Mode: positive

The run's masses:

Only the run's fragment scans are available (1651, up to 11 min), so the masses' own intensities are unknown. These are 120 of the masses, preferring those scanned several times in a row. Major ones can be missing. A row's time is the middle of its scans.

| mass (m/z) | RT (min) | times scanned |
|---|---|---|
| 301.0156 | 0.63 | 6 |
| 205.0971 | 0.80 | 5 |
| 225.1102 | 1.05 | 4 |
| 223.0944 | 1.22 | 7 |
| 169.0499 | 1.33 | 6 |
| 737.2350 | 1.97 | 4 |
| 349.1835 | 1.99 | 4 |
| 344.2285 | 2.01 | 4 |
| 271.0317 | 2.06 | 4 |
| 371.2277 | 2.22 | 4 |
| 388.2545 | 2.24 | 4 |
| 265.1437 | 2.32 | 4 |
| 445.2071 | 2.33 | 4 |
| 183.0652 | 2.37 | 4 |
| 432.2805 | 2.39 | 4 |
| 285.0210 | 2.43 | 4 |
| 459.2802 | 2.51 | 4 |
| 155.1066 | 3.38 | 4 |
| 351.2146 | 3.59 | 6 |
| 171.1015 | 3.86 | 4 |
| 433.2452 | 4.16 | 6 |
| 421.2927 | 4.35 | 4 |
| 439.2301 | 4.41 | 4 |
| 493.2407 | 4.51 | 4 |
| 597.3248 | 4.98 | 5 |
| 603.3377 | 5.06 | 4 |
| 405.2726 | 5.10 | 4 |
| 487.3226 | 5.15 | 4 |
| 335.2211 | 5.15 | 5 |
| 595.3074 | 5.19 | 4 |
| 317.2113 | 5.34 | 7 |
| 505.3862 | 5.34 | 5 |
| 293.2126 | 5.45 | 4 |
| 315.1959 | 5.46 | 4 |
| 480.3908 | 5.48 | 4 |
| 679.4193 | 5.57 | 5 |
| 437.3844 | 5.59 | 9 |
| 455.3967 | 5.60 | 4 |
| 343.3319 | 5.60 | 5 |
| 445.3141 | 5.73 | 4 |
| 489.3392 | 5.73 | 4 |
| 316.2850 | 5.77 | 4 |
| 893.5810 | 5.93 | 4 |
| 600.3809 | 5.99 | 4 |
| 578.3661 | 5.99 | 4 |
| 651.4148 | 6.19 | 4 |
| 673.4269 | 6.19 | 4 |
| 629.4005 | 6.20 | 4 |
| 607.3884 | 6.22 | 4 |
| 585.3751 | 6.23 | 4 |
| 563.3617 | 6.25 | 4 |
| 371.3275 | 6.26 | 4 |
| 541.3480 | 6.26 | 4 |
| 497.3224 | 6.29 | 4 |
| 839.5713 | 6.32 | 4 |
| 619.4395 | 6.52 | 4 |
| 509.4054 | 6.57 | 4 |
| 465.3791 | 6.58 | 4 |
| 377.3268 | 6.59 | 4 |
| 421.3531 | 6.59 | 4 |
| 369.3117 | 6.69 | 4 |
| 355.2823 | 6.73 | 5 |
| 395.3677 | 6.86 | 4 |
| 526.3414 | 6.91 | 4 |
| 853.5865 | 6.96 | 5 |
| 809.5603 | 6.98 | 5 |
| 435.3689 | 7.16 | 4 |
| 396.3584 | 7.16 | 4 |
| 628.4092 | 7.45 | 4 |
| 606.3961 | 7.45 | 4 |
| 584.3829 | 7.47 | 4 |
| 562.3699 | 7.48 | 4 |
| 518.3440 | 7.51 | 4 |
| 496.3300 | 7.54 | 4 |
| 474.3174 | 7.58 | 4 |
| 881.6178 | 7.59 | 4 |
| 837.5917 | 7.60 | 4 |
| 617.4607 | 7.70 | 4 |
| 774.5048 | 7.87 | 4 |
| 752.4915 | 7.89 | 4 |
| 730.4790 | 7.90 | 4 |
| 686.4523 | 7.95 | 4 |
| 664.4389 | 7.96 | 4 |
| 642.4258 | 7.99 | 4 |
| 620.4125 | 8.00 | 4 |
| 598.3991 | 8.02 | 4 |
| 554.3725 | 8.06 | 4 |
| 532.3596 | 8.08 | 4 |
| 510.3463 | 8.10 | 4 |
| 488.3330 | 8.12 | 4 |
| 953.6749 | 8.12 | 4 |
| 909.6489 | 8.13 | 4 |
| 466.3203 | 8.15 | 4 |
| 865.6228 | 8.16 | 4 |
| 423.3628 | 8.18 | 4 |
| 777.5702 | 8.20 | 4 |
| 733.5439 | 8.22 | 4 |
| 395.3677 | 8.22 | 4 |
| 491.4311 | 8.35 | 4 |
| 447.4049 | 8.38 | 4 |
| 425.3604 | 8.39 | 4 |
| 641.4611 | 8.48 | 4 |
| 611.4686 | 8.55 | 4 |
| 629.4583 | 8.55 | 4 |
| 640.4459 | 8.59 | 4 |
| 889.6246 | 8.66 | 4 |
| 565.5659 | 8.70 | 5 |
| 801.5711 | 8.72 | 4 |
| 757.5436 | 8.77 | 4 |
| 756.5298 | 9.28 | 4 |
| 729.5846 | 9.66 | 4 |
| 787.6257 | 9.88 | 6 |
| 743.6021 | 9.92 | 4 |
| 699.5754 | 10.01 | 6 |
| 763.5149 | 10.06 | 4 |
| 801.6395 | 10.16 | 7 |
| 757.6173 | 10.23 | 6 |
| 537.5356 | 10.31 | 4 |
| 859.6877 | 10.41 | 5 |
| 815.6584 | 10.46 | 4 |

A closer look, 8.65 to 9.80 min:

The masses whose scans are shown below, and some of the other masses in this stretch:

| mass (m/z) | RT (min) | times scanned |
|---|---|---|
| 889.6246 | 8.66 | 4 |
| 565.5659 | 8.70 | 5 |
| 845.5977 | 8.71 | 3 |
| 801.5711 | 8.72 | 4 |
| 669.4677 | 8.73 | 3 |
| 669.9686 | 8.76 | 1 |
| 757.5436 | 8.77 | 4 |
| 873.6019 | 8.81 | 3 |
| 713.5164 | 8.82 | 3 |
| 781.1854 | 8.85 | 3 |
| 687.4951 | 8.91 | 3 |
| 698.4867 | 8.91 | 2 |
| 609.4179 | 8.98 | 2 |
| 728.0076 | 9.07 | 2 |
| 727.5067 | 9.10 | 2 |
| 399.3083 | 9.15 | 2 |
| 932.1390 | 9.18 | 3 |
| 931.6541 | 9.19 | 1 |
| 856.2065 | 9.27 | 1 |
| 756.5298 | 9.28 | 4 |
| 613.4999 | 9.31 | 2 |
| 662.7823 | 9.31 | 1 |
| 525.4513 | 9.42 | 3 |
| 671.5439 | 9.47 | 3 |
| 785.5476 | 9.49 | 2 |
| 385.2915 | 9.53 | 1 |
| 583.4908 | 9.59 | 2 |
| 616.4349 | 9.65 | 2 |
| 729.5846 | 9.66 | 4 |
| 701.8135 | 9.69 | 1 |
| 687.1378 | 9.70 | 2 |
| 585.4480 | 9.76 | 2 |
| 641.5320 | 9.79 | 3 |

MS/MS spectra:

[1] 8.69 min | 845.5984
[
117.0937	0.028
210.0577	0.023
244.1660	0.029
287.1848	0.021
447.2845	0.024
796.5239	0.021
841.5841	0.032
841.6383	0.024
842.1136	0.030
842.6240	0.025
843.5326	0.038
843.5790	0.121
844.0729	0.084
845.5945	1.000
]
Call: Best ion formula, uncertain: C44H86NaO13+. A better scan would help confirm this.

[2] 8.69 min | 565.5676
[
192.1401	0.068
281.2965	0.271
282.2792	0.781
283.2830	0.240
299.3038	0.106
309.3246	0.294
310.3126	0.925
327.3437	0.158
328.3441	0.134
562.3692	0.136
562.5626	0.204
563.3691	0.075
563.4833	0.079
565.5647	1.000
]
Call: Assigned ions: 309.3246 C20H41N2+, 282.2792 C18H36NO+. Best ion formula, uncertain: C36H73N2O2+.

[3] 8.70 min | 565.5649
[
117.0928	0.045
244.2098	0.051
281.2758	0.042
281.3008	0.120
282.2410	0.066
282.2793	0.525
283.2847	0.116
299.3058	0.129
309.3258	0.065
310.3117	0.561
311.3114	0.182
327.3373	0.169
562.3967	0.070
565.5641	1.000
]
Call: Composition C36H73N2O2+; not identified further. A better scan would help confirm this.

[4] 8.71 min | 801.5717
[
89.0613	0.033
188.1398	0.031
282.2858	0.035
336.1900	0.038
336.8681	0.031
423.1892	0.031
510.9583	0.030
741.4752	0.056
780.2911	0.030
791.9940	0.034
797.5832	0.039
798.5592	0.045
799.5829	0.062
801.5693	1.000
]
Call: Best ion formula, uncertain: C42H82NaO12+. A better scan would help confirm this.

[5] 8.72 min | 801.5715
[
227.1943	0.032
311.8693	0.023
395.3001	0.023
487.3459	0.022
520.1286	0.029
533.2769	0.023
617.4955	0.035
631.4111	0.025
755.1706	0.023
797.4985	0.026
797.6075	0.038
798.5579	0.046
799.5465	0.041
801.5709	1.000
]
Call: Best ion formula, uncertain: C42H82NaO12+. A better scan would help confirm this.

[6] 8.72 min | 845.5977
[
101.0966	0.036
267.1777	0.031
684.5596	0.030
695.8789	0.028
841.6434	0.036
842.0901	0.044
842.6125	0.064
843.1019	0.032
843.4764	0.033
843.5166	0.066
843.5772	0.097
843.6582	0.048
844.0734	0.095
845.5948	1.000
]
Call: Best ion formula, uncertain: C44H86NaO13+. A better scan would help confirm this.

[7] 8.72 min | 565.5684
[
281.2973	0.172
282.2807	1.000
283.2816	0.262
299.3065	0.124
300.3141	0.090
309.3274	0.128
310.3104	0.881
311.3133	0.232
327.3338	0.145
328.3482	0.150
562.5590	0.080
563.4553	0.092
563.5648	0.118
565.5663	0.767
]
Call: Composition C36H73N2O2+; not identified further. A better scan would help confirm this.

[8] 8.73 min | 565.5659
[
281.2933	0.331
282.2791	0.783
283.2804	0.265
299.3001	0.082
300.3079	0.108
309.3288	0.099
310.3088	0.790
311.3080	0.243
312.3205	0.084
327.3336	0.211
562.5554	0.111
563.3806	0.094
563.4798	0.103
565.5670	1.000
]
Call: Ion C36H73N2O2+, likely [M+H]+ of C36H72N2O2; structure open.
Chance of each structure for C36H72N2O2 [M+H]+: N-[2-(hexadecanoylamino)ethyl]octadecanamide, CCCCCCCCCCCCCCCCCC(=O)NCCNC(=O)CCCCCCCCCCCCCCC 37%; N-[4-(hexadecanoylamino)butyl]hexadecanamide, CCCCCCCCCCCCCCCC(=O)NCCCCNC(=O)CCCCCCCCCCCCCCC 16%; something else 47%

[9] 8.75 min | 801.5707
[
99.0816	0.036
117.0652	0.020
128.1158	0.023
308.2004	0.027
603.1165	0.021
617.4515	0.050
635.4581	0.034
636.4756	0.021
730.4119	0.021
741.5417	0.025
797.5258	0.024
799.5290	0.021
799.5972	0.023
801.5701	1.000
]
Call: Best ion formula, uncertain: C42H82NaO12+. A better scan would help confirm this.

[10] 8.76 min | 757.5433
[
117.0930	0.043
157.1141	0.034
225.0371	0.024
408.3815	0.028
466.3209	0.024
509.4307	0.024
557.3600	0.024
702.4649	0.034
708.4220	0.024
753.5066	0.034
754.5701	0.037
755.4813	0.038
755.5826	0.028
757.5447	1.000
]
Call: Best ion formula, uncertain: C40H78NaO11+. This ion alone may not settle the call.

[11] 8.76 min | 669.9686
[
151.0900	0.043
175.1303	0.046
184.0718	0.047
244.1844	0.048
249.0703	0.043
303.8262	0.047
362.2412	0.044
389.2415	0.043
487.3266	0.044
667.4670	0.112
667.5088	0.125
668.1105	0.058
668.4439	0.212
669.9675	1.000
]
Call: Not annotated.

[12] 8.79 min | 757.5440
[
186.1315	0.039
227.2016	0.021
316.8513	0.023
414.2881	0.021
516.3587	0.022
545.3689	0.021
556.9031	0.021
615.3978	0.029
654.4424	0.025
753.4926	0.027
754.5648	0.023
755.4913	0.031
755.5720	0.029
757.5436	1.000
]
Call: Best ion formula, uncertain: C40H78NaO11+. This ion alone may not settle the call.

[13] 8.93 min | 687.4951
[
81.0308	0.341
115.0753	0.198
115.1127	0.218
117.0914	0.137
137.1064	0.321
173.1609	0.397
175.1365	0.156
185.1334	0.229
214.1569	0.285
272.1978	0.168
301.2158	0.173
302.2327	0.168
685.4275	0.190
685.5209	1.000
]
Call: By mass alone: 137.1064 C8H13N2+, 117.0914 C6H13O2+, 115.0753 C6H11O2+.

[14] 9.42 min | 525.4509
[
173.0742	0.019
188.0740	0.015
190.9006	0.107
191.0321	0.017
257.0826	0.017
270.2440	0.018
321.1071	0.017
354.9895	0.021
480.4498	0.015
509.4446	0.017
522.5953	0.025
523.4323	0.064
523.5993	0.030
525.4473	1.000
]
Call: Best ion formula, uncertain: C30H62NaO5+. This ion alone may not settle the call.

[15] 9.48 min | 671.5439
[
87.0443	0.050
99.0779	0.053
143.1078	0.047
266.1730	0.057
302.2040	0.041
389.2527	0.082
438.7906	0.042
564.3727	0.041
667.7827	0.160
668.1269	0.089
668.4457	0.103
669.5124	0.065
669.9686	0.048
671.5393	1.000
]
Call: By mass alone: 87.0443 C4H7O2+.

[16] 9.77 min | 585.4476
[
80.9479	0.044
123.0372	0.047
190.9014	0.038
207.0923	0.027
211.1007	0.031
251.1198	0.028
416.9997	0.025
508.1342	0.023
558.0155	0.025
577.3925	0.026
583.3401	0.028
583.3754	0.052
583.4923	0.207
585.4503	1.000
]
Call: No confident match or formula.

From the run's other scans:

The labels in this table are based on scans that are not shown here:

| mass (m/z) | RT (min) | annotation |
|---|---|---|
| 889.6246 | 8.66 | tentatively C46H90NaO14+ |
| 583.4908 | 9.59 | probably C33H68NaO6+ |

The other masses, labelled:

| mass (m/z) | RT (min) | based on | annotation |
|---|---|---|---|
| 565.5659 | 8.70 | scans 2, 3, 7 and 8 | probably C36H72N2O2 [M+H]+ |
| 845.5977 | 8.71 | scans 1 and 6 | tentatively C44H86NaO13+ |
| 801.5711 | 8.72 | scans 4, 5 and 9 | tentatively C42H82NaO12+ |
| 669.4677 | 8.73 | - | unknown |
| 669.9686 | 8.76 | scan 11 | unknown |
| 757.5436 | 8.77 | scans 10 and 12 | tentatively C40H78NaO11+ |
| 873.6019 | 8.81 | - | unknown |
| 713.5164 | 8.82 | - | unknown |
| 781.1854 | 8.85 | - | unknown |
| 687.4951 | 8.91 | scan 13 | unknown |
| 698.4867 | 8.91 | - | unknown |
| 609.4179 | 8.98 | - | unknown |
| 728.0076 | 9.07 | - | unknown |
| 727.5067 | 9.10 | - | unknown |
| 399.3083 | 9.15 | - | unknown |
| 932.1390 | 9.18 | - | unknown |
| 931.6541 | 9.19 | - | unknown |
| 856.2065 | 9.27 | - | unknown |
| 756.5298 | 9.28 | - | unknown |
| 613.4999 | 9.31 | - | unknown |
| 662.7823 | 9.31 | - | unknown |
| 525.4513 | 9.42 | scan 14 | tentatively C30H62NaO5+ |
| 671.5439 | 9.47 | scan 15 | unknown |
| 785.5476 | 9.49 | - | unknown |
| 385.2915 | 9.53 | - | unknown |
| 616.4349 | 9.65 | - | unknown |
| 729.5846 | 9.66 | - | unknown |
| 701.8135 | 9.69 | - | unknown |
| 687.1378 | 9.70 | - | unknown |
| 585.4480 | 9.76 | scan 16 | unknown |
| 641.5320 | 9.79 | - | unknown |